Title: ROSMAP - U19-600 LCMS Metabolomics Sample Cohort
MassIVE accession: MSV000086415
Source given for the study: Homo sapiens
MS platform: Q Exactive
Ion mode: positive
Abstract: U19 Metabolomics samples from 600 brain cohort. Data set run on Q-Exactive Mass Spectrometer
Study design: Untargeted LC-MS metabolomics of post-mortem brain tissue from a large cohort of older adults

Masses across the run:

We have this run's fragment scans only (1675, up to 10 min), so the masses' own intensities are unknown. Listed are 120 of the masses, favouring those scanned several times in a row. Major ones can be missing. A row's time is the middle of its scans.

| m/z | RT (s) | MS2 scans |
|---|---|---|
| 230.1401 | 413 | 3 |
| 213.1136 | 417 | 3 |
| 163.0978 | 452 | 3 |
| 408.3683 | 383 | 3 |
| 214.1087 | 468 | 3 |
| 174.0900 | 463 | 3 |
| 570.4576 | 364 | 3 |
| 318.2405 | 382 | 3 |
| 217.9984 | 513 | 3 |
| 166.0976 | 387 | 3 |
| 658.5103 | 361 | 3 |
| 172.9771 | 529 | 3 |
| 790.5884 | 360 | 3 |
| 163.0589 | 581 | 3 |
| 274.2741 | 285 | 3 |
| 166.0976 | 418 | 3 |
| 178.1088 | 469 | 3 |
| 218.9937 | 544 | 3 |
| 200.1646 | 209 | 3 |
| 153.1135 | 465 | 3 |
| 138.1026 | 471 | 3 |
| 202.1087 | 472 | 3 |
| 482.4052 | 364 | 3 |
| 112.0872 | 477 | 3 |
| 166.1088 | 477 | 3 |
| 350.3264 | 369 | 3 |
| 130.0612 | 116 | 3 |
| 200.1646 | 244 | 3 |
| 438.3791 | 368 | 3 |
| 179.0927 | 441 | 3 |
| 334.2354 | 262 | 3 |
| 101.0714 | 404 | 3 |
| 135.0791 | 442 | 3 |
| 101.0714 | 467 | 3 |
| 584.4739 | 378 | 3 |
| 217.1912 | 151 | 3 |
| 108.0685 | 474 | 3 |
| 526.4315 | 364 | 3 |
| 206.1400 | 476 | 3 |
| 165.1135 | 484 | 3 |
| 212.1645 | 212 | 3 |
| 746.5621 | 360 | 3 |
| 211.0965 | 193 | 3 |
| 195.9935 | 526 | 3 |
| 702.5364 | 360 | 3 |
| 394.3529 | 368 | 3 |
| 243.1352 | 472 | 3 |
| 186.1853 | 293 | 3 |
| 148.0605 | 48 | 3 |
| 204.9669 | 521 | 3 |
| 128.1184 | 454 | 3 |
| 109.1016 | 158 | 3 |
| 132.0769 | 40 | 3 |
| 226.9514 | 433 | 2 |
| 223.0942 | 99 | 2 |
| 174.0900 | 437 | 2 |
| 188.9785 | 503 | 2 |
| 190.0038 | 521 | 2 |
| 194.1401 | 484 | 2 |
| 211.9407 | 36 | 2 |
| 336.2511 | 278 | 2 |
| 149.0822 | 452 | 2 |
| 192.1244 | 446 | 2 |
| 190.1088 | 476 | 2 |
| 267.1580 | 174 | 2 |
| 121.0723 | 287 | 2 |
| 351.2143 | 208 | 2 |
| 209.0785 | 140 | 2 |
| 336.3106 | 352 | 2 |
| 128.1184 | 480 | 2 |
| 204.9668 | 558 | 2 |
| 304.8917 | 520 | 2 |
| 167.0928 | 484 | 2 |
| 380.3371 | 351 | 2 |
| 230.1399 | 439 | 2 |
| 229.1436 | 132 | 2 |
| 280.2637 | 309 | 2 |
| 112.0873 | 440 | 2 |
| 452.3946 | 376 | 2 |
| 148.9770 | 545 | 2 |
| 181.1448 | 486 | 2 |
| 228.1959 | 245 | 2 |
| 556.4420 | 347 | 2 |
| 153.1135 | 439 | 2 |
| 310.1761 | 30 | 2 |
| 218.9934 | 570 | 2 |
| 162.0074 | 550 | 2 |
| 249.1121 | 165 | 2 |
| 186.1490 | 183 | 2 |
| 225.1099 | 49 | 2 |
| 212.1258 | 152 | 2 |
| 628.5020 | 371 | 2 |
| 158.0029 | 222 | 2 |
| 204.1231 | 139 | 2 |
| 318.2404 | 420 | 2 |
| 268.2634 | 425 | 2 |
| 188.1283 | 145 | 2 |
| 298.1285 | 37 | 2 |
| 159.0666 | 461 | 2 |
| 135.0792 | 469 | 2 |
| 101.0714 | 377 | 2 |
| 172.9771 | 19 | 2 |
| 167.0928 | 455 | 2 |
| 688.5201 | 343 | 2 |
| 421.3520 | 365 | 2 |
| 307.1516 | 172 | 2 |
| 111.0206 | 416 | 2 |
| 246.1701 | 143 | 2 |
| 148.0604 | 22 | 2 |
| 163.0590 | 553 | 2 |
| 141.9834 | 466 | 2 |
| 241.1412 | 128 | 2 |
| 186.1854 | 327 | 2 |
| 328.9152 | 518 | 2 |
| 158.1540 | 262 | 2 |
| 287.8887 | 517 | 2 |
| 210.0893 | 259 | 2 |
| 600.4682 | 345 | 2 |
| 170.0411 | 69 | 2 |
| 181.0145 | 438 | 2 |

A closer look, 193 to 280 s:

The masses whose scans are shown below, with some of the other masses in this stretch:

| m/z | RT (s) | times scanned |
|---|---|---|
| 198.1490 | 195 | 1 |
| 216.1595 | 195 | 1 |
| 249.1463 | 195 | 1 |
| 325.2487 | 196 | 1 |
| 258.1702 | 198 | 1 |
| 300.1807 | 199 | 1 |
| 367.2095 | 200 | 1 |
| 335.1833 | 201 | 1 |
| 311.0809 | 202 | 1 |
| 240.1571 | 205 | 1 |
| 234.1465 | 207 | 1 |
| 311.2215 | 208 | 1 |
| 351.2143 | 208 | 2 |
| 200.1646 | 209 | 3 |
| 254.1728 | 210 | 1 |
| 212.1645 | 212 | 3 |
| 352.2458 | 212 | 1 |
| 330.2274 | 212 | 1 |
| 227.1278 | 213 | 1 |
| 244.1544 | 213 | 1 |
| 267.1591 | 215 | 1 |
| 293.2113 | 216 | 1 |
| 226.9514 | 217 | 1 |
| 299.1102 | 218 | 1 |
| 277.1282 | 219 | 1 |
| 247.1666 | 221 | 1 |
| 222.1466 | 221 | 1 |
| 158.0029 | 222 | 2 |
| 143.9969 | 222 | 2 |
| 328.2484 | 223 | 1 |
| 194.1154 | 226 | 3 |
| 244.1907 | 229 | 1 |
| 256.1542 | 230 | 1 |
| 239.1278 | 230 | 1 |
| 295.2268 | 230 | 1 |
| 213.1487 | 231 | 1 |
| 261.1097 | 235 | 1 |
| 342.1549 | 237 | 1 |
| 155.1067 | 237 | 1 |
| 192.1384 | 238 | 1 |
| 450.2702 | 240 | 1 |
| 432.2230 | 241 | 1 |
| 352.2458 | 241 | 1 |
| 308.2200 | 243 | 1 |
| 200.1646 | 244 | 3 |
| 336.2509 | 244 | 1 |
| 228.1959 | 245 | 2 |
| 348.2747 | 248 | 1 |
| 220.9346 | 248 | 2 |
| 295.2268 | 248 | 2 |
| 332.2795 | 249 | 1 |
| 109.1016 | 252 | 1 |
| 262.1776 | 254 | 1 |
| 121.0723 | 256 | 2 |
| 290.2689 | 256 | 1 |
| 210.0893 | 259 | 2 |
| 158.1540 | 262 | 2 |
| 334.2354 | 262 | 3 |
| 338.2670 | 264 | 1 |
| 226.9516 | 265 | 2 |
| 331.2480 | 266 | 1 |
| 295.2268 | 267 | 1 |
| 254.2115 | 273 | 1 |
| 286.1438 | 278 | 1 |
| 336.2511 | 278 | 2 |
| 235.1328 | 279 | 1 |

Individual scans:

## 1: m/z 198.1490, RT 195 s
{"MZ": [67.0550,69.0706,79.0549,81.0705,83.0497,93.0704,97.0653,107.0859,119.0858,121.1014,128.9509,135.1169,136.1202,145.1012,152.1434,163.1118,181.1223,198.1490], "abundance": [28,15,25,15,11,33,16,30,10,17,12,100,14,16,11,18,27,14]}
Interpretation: Best ion formula, uncertain: C11H20NO2+.
Peak formulas, by exact mass: m/z 67.0550 C5H7+ loss of C6H13NO2; m/z 69.0706 C5H9+ loss of C6H11NO2; m/z 79.0549 C6H7+ loss of C5H13NO2; m/z 81.0705 C6H9+ loss of C5H11NO2; m/z 83.0497 C5H7O+ loss of C6H13NO; m/z 93.0704 C7H9+ loss of C4H11NO2; m/z 97.0653 C6H9O+ loss of C5H11NO; m/z 107.0859 C8H11+ loss of C3H9NO2; m/z 119.0858 C9H11+; m/z 121.1014 C9H13+ loss of C2H7NO2; m/z 135.1169 C10H15+ loss of CH5NO2; m/z 145.1012 C11H13+ loss of 2 H2O + NH3; m/z 152.1434 C10H18N+ loss of CH2O2; m/z 163.1118 C11H15O+ loss of H2O + NH3; m/z 181.1223 C11H17O2+ loss of NH3; m/z 198.1490 precursor

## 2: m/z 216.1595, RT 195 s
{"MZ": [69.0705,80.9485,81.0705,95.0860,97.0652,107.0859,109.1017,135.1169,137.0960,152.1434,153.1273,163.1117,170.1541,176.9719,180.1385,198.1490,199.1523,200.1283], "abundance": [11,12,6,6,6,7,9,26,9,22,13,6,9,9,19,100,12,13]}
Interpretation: Likely formula C11H21NO3 ([M+H]+, ion C11H22NO3+).
Peak formulas, by exact mass: m/z 69.0705 C5H9+ loss of C6H13NO3; m/z 81.0705 C6H9+ loss of C5H13NO3; m/z 95.0860 C7H11+ loss of C4H11NO3; m/z 97.0652 C6H9O+ loss of C5H13NO2; m/z 107.0859 C8H11+; m/z 109.1017 C8H13+ loss of C3H9NO3; m/z 135.1169 C10H15+; m/z 137.0960 C9H13O+; m/z 152.1434 C10H18N+ loss of CH2O2 + H2O; m/z 153.1273 C10H17O+ loss of CH5NO2; m/z 163.1117 C11H15O+ loss of 2 H2O + NH3; m/z 170.1541 C10H20NO+ loss of CH2O2; m/z 180.1385 C11H18NO+ loss of 2 H2O; m/z 198.1490 C11H20NO2+ loss of H2O; m/z 200.1283 C10H18NO3+ loss of CH4
Candidates for C11H21NO3 [M+H]+, with the chance of each: 11-amino-11-oxoundecanoic acid, NC(=O)CCCCCCCCCC(=O)O (in silico) 0.19; 11-amino-2-oxoundecanoic acid, NCCCCCCCCCC(=O)C(=O)O 0.03; none of these 0.78

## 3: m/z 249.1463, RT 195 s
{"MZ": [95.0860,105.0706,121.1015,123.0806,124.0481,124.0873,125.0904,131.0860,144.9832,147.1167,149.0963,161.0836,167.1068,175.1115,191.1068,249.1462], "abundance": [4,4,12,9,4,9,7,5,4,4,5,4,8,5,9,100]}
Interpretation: Likely formula C13H22O3 ([M+Na]+, ion C13H22NaO3+). This ion alone may not settle the call.
Peak formulas, by exact mass: m/z 95.0860 C7H11+ loss of C6H11NaO3; m/z 105.0706 C8H9+; m/z 121.1015 C9H13+ loss of C4H9NaO3; m/z 123.0806 C8H11O+ loss of C5H11NaO2; m/z 131.0860 C10H11+; m/z 147.1167 C11H15+; m/z 149.0963 C10H13O+; m/z 167.1068 C10H15O2+ loss of C3H7NaO; m/z 175.1115 C12H15O+; m/z 249.1462 precursor

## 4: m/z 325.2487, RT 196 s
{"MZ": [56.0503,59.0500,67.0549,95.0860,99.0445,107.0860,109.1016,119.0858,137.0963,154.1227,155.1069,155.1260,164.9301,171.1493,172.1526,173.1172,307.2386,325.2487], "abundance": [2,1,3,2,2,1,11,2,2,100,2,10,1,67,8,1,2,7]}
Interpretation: Likely formula C18H32N2O3 ([M+H]+, ion C18H33N2O3+).
Peak formulas, by exact mass: m/z 109.1016 C8H13+; m/z 154.1227 C9H16NO+ loss of C9H17NO2; m/z 171.1493 C9H19N2O+ loss of C9H14O2; m/z 325.2487 precursor

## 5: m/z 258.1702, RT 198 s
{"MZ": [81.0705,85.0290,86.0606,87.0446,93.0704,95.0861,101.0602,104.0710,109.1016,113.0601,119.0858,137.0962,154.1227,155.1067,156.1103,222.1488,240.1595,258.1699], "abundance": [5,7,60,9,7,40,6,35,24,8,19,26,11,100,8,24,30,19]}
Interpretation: Likely formula C13H23NO4 ([M+H]+, ion C13H24NO4+).
Peak formulas, by exact mass: m/z 81.0705 C6H9+ loss of C7H15NO4; m/z 85.0290 C4H5O2+ loss of C9H19NO2; m/z 86.0606 C4H8NO+ loss of C9H16O3; m/z 87.0446 C4H7O2+ loss of C9H17NO2; m/z 93.0704 C7H9+ loss of C6H15NO4; m/z 95.0861 C7H11+ loss of C6H13NO4; m/z 101.0602 C5H9O2+ loss of C8H15NO2; m/z 104.0710 C4H10NO2+ loss of C9H14O2; m/z 109.1016 C8H13+ loss of C5H11NO4; m/z 113.0601 C6H9O2+ loss of C7H15NO2; m/z 119.0858 C9H11+; m/z 137.0962 C9H13O+ loss of C4H11NO3; m/z 154.1227 C9H16NO+ loss of C4H8O3; m/z 155.1067 C9H15O2+ loss of C4H9NO2; m/z 222.1488 C13H20NO2+ loss of 2 H2O; m/z 240.1595 C13H22NO3+ loss of H2O; m/z 258.1699 precursor

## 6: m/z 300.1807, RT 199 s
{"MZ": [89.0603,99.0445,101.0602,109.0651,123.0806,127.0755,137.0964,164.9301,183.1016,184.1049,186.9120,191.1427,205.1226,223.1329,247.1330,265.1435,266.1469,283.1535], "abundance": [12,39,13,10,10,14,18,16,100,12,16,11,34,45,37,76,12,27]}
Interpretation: Likely formula C15H22O5 ([M+NH4]+, ion C15H26NO5+).
Peak formulas, by exact mass: m/z 89.0603 C4H9O2+; m/z 99.0445 C5H7O2+; m/z 101.0602 C5H9O2+ loss of C10H17NO3; m/z 109.0651 C7H9O+ loss of C8H17NO4; m/z 123.0806 C8H11O+ loss of C7H15NO4; m/z 127.0755 C7H11O2+ loss of C8H15NO3; m/z 137.0964 C9H13O+ loss of C6H13NO4; m/z 183.1016 C10H15O3+ loss of C5H11NO2; m/z 205.1226 C13H17O2+; m/z 223.1329 C13H19O3+ loss of C2H7NO2; m/z 247.1330 C15H19O3+ loss of 2 H2O + NH3; m/z 265.1435 C15H21O4+ loss of H2O + NH3
Candidates for C15H22O5 [M+NH4]+, with the chance of each: artemisinin, CC1CCC2C(C)C(=O)OC3OC4(C)CCC1C32OO4 0.06; 3,4-dimethyl-5-carboxyethyl-2-furanhexanoic acid, Cc1c(CCCCCC(=O)O)oc(CCC(=O)O)c1C 0.05; CC1CCC23OOC(C)(O2)C2OC3(C1)C(C)C(=O)C2C 0.04; 4,4-bis(2-oxopropyl)nonane-2,5,8-trione, CC(=O)CCC(=O)C(CC(C)=O)(CC(C)=O)CC(C)=O 0.04; none of these 0.81

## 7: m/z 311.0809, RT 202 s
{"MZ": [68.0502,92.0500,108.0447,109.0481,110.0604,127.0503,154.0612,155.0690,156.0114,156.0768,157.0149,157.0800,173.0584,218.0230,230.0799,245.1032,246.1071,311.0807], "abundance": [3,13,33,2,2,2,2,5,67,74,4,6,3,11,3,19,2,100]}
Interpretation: C12H14N4O4S, seen as [M+H]+. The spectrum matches Sulfadimethoxine, COc1cc(NS(=O)(=O)c2ccc(N)cc2)nc(OC)n1 (MSI level 2). The isomer Sulfadoxine (COc1ncnc(NS(=O)(=O)c2ccc(N)cc2)c1OC) fits about as well. Class: Benzenoids > Benzene and substituted derivatives.
Peak formulas, by exact mass: m/z 92.0500 C6H6N+; m/z 108.0447 C6H6NO+; m/z 110.0604 C6H8NO+; m/z 127.0503 C5H7N2O2+ loss of C7H8N2O2S; m/z 154.0612 C6H8N3O2+ loss of C6H7NO2S; m/z 156.0114 C6H6NO2S+ loss of C6H9N3O2; m/z 156.0768 C6H10N3O2+ loss of C6H5NO2S; m/z 218.0230 C6H8N3O4S+ loss of C6H7N; m/z 245.1032 C12H13N4O2+ loss of H2O2S; m/z 311.0807 precursor

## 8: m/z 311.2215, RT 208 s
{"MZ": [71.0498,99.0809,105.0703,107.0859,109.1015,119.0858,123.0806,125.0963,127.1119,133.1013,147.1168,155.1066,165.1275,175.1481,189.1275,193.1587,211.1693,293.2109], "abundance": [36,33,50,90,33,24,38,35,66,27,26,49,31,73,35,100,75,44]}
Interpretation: Ion formula C18H31O4+; adduct and structure open.
Peak formulas, by exact mass: m/z 71.0498 C4H7O+; m/z 99.0809 C6H11O+; m/z 105.0703 C8H9+; m/z 107.0859 C8H11+; m/z 109.1015 C8H13+; m/z 119.0858 C9H11+ loss of C9H20O4; m/z 123.0806 C8H11O+ loss of C10H20O3; m/z 125.0963 C8H13O+ loss of C10H18O3; m/z 127.1119 C8H15O+ loss of C10H16O3; m/z 133.1013 C10H13+ loss of C8H18O4; m/z 147.1168 C11H15+ loss of C7H16O4; m/z 155.1066 C9H15O2+ loss of C9H16O2; m/z 165.1275 C11H17O+ loss of C7H14O3; m/z 175.1481 C13H19+ loss of C5H12O4; m/z 193.1587 C13H21O+ loss of C5H10O3; m/z 211.1693 C13H23O2+ loss of C5H8O2

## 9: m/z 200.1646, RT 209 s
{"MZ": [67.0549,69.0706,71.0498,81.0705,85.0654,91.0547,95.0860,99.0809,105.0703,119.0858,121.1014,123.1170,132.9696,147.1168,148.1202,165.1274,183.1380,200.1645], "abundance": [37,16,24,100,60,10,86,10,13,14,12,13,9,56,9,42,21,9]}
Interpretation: Ion formula C11H22NO2+; adduct and structure open.
Peak formulas, by exact mass: m/z 67.0549 C5H7+ loss of C6H15NO2; m/z 69.0706 C5H9+ loss of C6H13NO2; m/z 71.0498 C4H7O+ loss of C7H15NO; m/z 81.0705 C6H9+ loss of C5H13NO2; m/z 85.0654 C5H9O+ loss of C6H13NO; m/z 91.0547 C7H7+; m/z 95.0860 C7H11+ loss of C4H11NO2; m/z 99.0809 C6H11O+ loss of C5H11NO; m/z 105.0703 C8H9+; m/z 119.0858 C9H11+; m/z 121.1014 C9H13+; m/z 123.1170 C9H15+ loss of C2H7NO2; m/z 147.1168 C11H15+ loss of 2 H2O + NH3; m/z 165.1274 C11H17O+ loss of H2O + NH3; m/z 183.1380 C11H19O2+ loss of NH3; m/z 200.1645 precursor

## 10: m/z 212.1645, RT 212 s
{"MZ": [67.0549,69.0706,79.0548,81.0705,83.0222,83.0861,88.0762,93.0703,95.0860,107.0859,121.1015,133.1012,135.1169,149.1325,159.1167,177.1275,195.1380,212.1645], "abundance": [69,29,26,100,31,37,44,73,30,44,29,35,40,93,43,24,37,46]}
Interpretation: Ion formula C12H22NO2+; adduct and structure open.
Peak formulas, by exact mass: m/z 67.0549 C5H7+ loss of C7H15NO2; m/z 69.0706 C5H9+ loss of C7H13NO2; m/z 79.0548 C6H7+ loss of C6H15NO2; m/z 81.0705 C6H9+ loss of C6H13NO2; m/z 83.0861 C6H11+ loss of C6H11NO2; m/z 88.0762 C4H10NO+ loss of C8H12O; m/z 93.0703 C7H9+ loss of C5H13NO2; m/z 95.0860 C7H11+ loss of C5H11NO2; m/z 107.0859 C8H11+ loss of C4H11NO2; m/z 121.1015 C9H13+ loss of C3H9NO2; m/z 133.1012 C10H13+; m/z 135.1169 C10H15+ loss of C2H7NO2; m/z 149.1325 C11H17+ loss of CH5NO2; m/z 159.1167 C12H15+ loss of 2 H2O + NH3; m/z 177.1275 C12H17O+ loss of H2O + NH3; m/z 195.1380 C12H19O2+ loss of NH3; m/z 212.1645 precursor

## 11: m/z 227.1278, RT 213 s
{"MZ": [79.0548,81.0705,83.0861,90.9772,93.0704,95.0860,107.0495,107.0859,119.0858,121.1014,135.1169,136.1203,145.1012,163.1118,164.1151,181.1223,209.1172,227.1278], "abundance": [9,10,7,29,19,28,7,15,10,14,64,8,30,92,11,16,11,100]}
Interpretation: Likely formula C12H18O4 ([M+H]+, ion C12H19O4+).
Peak formulas, by exact mass: m/z 79.0548 C6H7+ loss of C6H12O4; m/z 81.0705 C6H9+ loss of C6H10O4; m/z 83.0861 C6H11+ loss of C6H8O4; m/z 93.0704 C7H9+ loss of C5H10O4; m/z 95.0860 C7H11+ loss of C5H8O4; m/z 107.0495 C7H7O+ loss of C5H12O3; m/z 107.0859 C8H11+ loss of C4H8O4; m/z 119.0858 C9H11+ loss of C3H8O4; m/z 121.1014 C9H13+ loss of C3H6O4; m/z 135.1169 C10H15+ loss of C2H4O4; m/z 145.1012 C11H13+; m/z 163.1118 C11H15O+ loss of CH2O2 + H2O; m/z 181.1223 C11H17O2+ loss of CH2O2; m/z 209.1172 C12H17O3+ loss of H2O; m/z 227.1278 precursor

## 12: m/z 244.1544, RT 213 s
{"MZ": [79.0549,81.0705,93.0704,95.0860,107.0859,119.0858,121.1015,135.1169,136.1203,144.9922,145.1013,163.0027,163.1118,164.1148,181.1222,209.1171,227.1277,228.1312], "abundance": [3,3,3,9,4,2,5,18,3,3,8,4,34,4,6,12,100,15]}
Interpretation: Elutes with scan 11, and the two masses fit one molecule, C12H18O4, as [M+H]+ there and [M+NH4]+ here. That would make the ion C12H22NO4+.
Peak formulas, by exact mass: m/z 95.0860 C7H11+ loss of C5H11NO4; m/z 107.0859 C8H11+ loss of C4H11NO4; m/z 121.1015 C9H13+ loss of C3H9NO4; m/z 135.1169 C10H15+ loss of C2H7NO4; m/z 145.1013 C11H13+; m/z 163.1118 C11H15O+; m/z 181.1222 C11H17O2+ loss of CH5NO2; m/z 209.1171 C12H17O3+ loss of H2O + NH3; m/z 227.1277 C12H19O4+ loss of NH3

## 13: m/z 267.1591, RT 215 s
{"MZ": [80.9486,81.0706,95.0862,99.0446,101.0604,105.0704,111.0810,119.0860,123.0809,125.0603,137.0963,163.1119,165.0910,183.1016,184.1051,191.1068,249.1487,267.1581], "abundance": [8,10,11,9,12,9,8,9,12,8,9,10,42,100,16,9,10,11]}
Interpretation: Ion formula C15H23O4+; adduct and structure open.
Peak formulas, by exact mass: m/z 81.0706 C6H9+ loss of C9H14O4; m/z 95.0862 C7H11+ loss of C8H12O4; m/z 99.0446 C5H7O2+ loss of C10H16O2; m/z 101.0604 C5H9O2+ loss of C10H14O2; m/z 105.0704 C8H9+ loss of C7H14O4; m/z 111.0810 C7H11O+ loss of C8H12O3; m/z 119.0860 C9H11+ loss of C6H12O4; m/z 123.0809 C8H11O+ loss of C7H12O3; m/z 125.0603 C7H9O2+ loss of C8H14O2; m/z 137.0963 C9H13O+ loss of C6H10O3; m/z 163.1119 C11H15O+ loss of C4H8O3; m/z 165.0910 C10H13O2+ loss of C5H10O2; m/z 183.1016 C10H15O3+ loss of C5H8O; m/z 191.1068 C12H15O2+ loss of C3H8O2; m/z 249.1487 C15H21O3+ loss of H2O; m/z 267.1581 precursor

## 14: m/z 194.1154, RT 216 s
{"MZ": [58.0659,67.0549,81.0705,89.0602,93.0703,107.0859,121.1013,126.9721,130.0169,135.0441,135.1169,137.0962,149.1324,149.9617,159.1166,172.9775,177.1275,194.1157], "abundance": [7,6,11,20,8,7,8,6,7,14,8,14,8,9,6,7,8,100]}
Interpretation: Ion formula C9H17NNaO2+; adduct and structure open. This ion alone may not settle the call.
Peak formulas, by exact mass: m/z 58.0659 C3H8N+ loss of C6H9NaO2; m/z 67.0549 C5H7+ loss of C4H10NNaO2; m/z 81.0705 C6H9+ loss of C3H8NNaO2; m/z 93.0703 C7H9+; m/z 107.0859 C8H11+; m/z 121.1013 C9H13+; m/z 137.0962 C9H13O+; m/z 194.1157 precursor

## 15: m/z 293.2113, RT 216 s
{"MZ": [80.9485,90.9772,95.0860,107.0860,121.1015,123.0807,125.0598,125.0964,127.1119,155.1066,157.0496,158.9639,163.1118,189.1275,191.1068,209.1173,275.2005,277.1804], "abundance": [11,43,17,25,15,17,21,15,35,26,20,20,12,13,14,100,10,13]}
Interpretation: Ion formula C18H29O3+; adduct and structure open.
Peak formulas, by exact mass: m/z 95.0860 C7H11+ loss of C11H18O3; m/z 107.0860 C8H11+ loss of C10H18O3; m/z 121.1015 C9H13+ loss of C9H16O3; m/z 123.0807 C8H11O+ loss of C10H18O2; m/z 125.0598 C7H9O2+ loss of C11H20O; m/z 125.0964 C8H13O+ loss of C10H16O2; m/z 127.1119 C8H15O+ loss of C10H14O2; m/z 155.1066 C9H15O2+ loss of C9H14O; m/z 163.1118 C11H15O+ loss of C7H14O2; m/z 189.1275 C13H17O+ loss of C5H12O2; m/z 191.1068 C12H15O2+ loss of C6H14O; m/z 209.1173 C12H17O3+ loss of C6H12; m/z 275.2005 C18H27O2+ loss of H2O; m/z 277.1804 C17H25O3+ loss of CH4

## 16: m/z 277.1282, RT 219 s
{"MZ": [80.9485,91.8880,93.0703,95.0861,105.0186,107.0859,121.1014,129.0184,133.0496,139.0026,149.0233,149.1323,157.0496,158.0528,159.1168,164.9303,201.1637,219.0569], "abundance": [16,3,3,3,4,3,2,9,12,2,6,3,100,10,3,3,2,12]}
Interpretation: Triethyl citrate, CCOC(=O)CC(O)(CC(=O)OCC)C(=O)OCC; C12H20O7, [M+H]+. No standard was run. Class: Carboxylic acids and derivatives.
Peak formulas, by exact mass: m/z 105.0186 C3H5O4+ loss of C9H16O3; m/z 129.0184 C5H5O4+ loss of C7H16O3; m/z 133.0496 C5H9O4+ loss of C7H12O3; m/z 149.0233 C8H5O3+; m/z 157.0496 C7H9O4+ loss of C5H12O3
Candidates for C12H20O7 [M+H]+, with the chance of each: Triethyl citrate, CCOC(=O)CC(O)(CC(=O)OCC)C(=O)OCC 0.94; none of these 0.06

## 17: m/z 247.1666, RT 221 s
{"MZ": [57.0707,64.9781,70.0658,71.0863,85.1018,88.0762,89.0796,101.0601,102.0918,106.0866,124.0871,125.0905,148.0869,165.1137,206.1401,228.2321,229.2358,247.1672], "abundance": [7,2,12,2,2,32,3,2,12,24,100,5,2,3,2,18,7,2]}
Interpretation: Ion formula C12H19N6+; adduct and structure open.
Peak formulas, by exact mass: m/z 57.0707 C4H9+ loss of C8H10N6; m/z 70.0658 C4H8N+ loss of C8H11N5; m/z 124.0871 C6H10N3+ loss of C6H9N3; m/z 247.1672 precursor

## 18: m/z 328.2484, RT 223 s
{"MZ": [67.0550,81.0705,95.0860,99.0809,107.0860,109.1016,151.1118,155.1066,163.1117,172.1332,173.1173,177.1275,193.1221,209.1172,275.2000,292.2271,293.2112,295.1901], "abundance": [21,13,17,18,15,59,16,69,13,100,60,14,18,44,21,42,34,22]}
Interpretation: Ion formula C18H34NO4+; adduct and structure open.
Peak formulas, by exact mass: m/z 67.0550 C5H7+; m/z 81.0705 C6H9+; m/z 95.0860 C7H11+; m/z 99.0809 C6H11O+; m/z 107.0860 C8H11+; m/z 109.1016 C8H13+; m/z 151.1118 C10H15O+ loss of C8H19NO3; m/z 155.1066 C9H15O2+ loss of C9H19NO2; m/z 163.1117 C11H15O+; m/z 172.1332 C9H18NO2+ loss of C9H16O2; m/z 173.1173 C9H17O3+ loss of C9H17NO; m/z 177.1275 C12H17O+; m/z 292.2271 C18H30NO2+ loss of 2 H2O; m/z 293.2112 C18H29O3+ loss of H2O + NH3

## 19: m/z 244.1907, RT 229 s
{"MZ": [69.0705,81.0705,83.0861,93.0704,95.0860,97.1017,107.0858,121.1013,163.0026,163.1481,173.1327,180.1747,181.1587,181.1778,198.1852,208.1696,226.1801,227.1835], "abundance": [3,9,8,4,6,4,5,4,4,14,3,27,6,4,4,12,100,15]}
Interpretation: Likely formula C13H25NO3 ([M+H]+, ion C13H26NO3+). Class: Fatty Acyls.
Peak formulas, by exact mass: m/z 81.0705 C6H9+ loss of C7H17NO3; m/z 83.0861 C6H11+ loss of C7H15NO3; m/z 95.0860 C7H11+ loss of C6H15NO3; m/z 107.0858 C8H11+; m/z 121.1013 C9H13+; m/z 163.1481 C12H19+; m/z 180.1747 C12H22N+ loss of CH2O2 + H2O; m/z 181.1587 C12H21O+ loss of CH5NO2; m/z 198.1852 C12H24NO+ loss of CH2O2; m/z 208.1696 C13H22NO+ loss of 2 H2O; m/z 226.1801 C13H24NO2+ loss of H2O
Candidates for C13H25NO3 [M+H]+, with the chance of each: 13-amino-13-oxotridecanoic acid, NC(=O)CCCCCCCCCCCC(=O)O (in silico) 0.21; none of these 0.79

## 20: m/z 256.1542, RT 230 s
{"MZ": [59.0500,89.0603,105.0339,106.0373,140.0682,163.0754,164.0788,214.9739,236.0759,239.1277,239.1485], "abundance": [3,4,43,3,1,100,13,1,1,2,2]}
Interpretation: Likely formula C13H18O4 ([M+NH4]+, ion C13H22NO4+). Class: Benzene and substituted derivatives.
Peak formulas, by exact mass: m/z 105.0339 C7H5O+; m/z 163.0754 C10H11O2+
Candidates for C13H18O4 [M+NH4]+, with the chance of each: 1-(1-hydroxypropan-2-yloxy)propan-2-yl benzoate, CC(CO)OCC(C)OC(=O)c1ccccc1 0.13; 1-(2-hydroxypropoxy)propan-2-yl benzoate, CC(O)COCC(C)OC(=O)c1ccccc1 0.10; 2-(2-hydroxypropoxy)propyl benzoate, CC(O)COC(C)COC(=O)c1ccccc1 0.08; 2-(1-hydroxypropan-2-yloxy)propyl benzoate, CC(CO)OC(C)COC(=O)c1ccccc1 0.05; none of these 0.64

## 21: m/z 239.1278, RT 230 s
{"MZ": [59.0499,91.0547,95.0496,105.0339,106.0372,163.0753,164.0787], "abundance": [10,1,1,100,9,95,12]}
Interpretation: Elutes with scan 20, and together they fit one molecule, C13H18O4, as [M+NH4]+ there and [M+H]+ here. So this ion is probably C13H19O4+.
Peak formulas, by exact mass: m/z 59.0499 C3H7O+ loss of C10H12O3; m/z 105.0339 C7H5O+ loss of C6H14O3; m/z 163.0753 C10H11O2+ loss of C3H8O2

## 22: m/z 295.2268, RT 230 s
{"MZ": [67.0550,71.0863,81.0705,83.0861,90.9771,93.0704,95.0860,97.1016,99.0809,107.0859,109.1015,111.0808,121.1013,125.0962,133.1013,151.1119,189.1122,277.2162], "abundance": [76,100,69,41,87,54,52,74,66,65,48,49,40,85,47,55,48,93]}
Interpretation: Ion formula C18H31O3+; adduct and structure open.
Peak formulas, by exact mass: m/z 67.0550 C5H7+; m/z 71.0863 C5H11+; m/z 81.0705 C6H9+; m/z 83.0861 C6H11+; m/z 93.0704 C7H9+; m/z 95.0860 C7H11+; m/z 97.1016 C7H13+ loss of C11H18O3; m/z 99.0809 C6H11O+ loss of C12H20O2; m/z 107.0859 C8H11+ loss of C10H20O3; m/z 109.1015 C8H13+ loss of C10H18O3; m/z 111.0808 C7H11O+ loss of C11H20O2; m/z 121.1013 C9H13+ loss of C9H18O3; m/z 125.0962 C8H13O+ loss of C10H18O2; m/z 133.1013 C10H13+ loss of C8H18O3; m/z 151.1119 C10H15O+ loss of C8H16O2; m/z 277.2162 C18H29O2+ loss of H2O

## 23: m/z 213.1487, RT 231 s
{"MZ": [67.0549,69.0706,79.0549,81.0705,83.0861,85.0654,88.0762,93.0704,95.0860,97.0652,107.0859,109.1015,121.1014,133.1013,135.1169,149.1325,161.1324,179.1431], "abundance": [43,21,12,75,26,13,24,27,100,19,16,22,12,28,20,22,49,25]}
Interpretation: Ion formula C12H21O3+; adduct and structure open.
Peak formulas, by exact mass: m/z 67.0549 C5H7+ loss of C7H14O3; m/z 69.0706 C5H9+ loss of C7H12O3; m/z 79.0549 C6H7+ loss of C6H14O3; m/z 81.0705 C6H9+ loss of C6H12O3; m/z 83.0861 C6H11+ loss of C6H10O3; m/z 85.0654 C5H9O+ loss of C7H12O2; m/z 93.0704 C7H9+ loss of C5H12O3; m/z 95.0860 C7H11+ loss of C5H10O3; m/z 97.0652 C6H9O+ loss of C6H12O2; m/z 107.0859 C8H11+ loss of C4H10O3; m/z 109.1015 C8H13+ loss of C4H8O3; m/z 121.1014 C9H13+ loss of C3H8O3; m/z 133.1013 C10H13+; m/z 135.1169 C10H15+ loss of C2H6O3; m/z 149.1325 C11H17+ loss of CH2O2 + H2O
Candidates for C12H22O4 [M+H-H2O]+, with the chance of each: Dodecanedioic acid, O=C(O)CCCCCCCCCCC(=O)O 0.13; none of these 0.87

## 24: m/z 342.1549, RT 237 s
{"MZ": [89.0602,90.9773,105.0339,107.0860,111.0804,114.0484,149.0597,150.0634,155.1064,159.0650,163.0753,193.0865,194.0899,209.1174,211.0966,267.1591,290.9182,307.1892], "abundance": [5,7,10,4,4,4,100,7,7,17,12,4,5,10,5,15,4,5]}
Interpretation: Likely formula C16H20O7 ([M+NH4]+, ion C16H24NO7+).
Peak formulas, by exact mass: m/z 89.0602 C4H9O2+; m/z 105.0339 C7H5O+; m/z 107.0860 C8H11+; m/z 111.0804 C7H11O+; m/z 149.0597 C9H9O2+ loss of C7H15NO5; m/z 155.1064 C9H15O2+ loss of C7H9NO5; m/z 159.0650 C7H11O4+ loss of C9H13NO3; m/z 163.0753 C10H11O2+ loss of C6H13NO5; m/z 193.0865 C11H13O3+ loss of C5H11NO4; m/z 209.1174 C12H17O3+ loss of C4H7NO4; m/z 211.0966 C11H15O4+ loss of C5H9NO3; m/z 267.1591 C15H23O4+ loss of CHNO3

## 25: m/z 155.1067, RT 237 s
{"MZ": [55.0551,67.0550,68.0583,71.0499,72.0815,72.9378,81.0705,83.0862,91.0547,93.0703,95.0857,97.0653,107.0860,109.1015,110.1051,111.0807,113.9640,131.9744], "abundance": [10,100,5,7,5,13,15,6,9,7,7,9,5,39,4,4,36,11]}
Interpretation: Likely formula C9H14O2 ([M+H]+, ion C9H15O2+).
Peak formulas, by exact mass: m/z 55.0551 C4H7+ loss of C5H8O2; m/z 67.0550 C5H7+ loss of C4H8O2; m/z 71.0499 C4H7O+ loss of C5H8O; m/z 81.0705 C6H9+ loss of C3H6O2; m/z 83.0862 C6H11+ loss of C3H4O2; m/z 91.0547 C7H7+; m/z 93.0703 C7H9+ loss of C2H6O2; m/z 95.0857 C7H11+ loss of C2H4O2; m/z 97.0653 C6H9O+ loss of C3H6O; m/z 107.0860 C8H11+ loss of CH4O2; m/z 109.1015 C8H13+ loss of CH2O2

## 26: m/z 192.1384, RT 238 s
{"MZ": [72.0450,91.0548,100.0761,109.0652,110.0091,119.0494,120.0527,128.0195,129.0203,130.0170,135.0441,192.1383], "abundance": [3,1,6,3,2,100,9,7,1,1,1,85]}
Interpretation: Ion formula C12H18NO+; adduct and structure open. Class: Benzene and substituted derivatives.
Peak formulas, by exact mass: m/z 100.0761 C5H10NO+ loss of C7H8; m/z 119.0494 C8H7O+ loss of C4H11N; m/z 192.1383 precursor

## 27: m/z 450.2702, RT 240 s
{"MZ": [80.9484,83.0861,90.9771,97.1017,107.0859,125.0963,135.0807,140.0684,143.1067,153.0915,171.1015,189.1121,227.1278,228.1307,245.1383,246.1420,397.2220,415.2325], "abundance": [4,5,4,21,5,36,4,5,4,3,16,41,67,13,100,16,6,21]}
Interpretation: Best ion formula, uncertain: C21H40NO9+.
Peak formulas, by exact mass: m/z 83.0861 C6H11+; m/z 97.1017 C7H13+; m/z 107.0859 C8H11+; m/z 125.0963 C8H13O+; m/z 135.0807 C9H11O+; m/z 171.1015 C9H15O3+; m/z 189.1121 C9H17O4+; m/z 227.1278 C12H19O4+; m/z 245.1383 C12H21O5+

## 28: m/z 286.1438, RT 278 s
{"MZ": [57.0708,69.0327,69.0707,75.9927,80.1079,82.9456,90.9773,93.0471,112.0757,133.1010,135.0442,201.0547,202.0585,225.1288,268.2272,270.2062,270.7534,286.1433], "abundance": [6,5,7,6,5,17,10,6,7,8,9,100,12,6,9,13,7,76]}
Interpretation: Ion formula C17H20NO3+; adduct and structure open. Class: Benzodioxoles.
Peak formulas, by exact mass: m/z 57.0708 C4H9+; m/z 69.0327 C4H5O+; m/z 69.0707 C5H9+; m/z 112.0757 C6H10NO+ loss of C11H10O2; m/z 133.1010 C10H13+ loss of C7H7NO3; m/z 135.0442 C8H7O2+ loss of C9H13NO; m/z 201.0547 C12H9O3+ loss of C5H11N; m/z 225.1288 C16H17O+ loss of CH3NO2; m/z 286.1433 precursor

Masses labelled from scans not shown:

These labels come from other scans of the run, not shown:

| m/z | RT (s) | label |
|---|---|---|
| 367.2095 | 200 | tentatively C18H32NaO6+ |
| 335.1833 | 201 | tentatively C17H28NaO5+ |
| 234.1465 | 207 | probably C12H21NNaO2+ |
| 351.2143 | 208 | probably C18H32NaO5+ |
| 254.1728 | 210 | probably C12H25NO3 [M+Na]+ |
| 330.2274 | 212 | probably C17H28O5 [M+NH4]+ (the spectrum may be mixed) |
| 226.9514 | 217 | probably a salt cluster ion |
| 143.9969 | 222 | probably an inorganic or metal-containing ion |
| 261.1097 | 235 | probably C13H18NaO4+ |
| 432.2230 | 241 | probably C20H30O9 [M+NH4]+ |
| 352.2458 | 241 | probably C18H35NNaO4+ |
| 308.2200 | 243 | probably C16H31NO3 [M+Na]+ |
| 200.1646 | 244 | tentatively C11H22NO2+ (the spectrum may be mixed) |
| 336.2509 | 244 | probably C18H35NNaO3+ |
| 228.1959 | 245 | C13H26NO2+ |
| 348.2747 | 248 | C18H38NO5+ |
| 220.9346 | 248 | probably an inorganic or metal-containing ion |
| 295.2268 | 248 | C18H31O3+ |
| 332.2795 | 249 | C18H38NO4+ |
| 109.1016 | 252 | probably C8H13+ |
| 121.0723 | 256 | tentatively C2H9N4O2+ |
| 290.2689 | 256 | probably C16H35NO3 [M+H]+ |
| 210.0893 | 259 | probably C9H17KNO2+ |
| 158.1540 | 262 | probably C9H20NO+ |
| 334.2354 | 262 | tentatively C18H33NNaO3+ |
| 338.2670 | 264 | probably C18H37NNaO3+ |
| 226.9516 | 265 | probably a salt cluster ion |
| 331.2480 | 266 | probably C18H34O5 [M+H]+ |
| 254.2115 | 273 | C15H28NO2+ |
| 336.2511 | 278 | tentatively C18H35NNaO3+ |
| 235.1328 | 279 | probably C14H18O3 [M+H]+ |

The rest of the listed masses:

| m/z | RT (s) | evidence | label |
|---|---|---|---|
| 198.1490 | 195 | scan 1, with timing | probably [M+H-H2O]+ of the molecule that gives 216.1595 (C11H21NO3) |
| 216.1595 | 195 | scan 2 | probably C11H21NO3 [M+H]+ |
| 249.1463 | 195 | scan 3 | probably C13H22O3 [M+Na]+ |
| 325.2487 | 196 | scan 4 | probably C18H32N2O3 [M+H]+ |
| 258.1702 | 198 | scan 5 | probably C13H23NO4 [M+H]+ |
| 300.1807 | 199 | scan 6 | probably C15H22O5 [M+NH4]+ |
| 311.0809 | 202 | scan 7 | putatively Sulfadimethoxine or an isomer, C12H14N4O4S [M+H]+, often an added standard |
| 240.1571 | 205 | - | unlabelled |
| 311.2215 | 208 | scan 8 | C18H31O4+ |
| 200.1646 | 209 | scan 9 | C11H22NO2+ |
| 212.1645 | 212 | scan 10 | C12H22NO2+ |
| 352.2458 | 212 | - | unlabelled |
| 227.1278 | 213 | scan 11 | probably C12H18O4 [M+H]+ |
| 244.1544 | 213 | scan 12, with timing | probably [M+NH4]+ of the molecule that gives 227.1278 (C12H18O4) |
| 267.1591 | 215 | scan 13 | C15H23O4+ |
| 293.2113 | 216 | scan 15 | C18H29O3+ |
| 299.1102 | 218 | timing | probably [M+Na]+ of the molecule that gives 277.1282 (Triethyl citrate), usually a lab contaminant |
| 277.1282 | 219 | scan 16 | Triethyl citrate, C12H20O7 [M+H]+, usually a lab contaminant |
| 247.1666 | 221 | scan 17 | C12H19N6+ |
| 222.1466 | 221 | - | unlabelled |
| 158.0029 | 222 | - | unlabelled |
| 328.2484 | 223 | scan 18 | C18H34NO4+ |
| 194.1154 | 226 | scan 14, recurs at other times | probably C9H17NNaO2+ (perhaps background, or a peak's tail) |
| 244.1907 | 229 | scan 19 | probably C13H25NO3 [M+H]+ |
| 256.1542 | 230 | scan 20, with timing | probably [M+NH4]+ of the molecule that gives 239.1278 (C13H18O4) |
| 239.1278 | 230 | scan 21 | probably C13H18O4 [M+H]+ |
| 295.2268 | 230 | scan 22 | C18H31O3+ |
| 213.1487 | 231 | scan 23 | C12H21O3+ |
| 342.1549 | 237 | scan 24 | probably C16H20O7 [M+NH4]+ |
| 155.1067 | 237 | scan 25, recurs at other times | probably C9H14O2 [M+H]+ (perhaps background, or a peak's tail) |
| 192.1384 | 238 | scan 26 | C12H18NO+ |
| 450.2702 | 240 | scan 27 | tentatively C21H40NO9+ |
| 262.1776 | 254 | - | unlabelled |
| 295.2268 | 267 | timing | probably [M+H-2H2O]+ of the molecule that gives 331.2480 (C18H34O5) |
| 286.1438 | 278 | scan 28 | C17H20NO3+ |

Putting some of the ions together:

- At 195 s, 2 masses probably come from one molecule, C11H21NO3: 216.1595 [M+H]+ and 198.1490 [M+H-H2O]+.
- At 213 s, 2 masses probably come from one molecule, C12H18O4: 227.1278 [M+H]+ and 244.1544 [M+NH4]+.
- At 219 s, 2 masses probably come from one molecule, Triethyl citrate (C12H20O7), usually a lab contaminant: 277.1282 [M+H]+ and 299.1102 [M+Na]+.
- At 230 s, 2 masses probably come from one molecule, C13H18O4: 239.1278 [M+H]+ and 256.1542 [M+NH4]+.
- At 266 s, 2 masses probably come from one molecule, C18H34O5: 331.2480 [M+H]+ and 295.2268 [M+H-2H2O]+.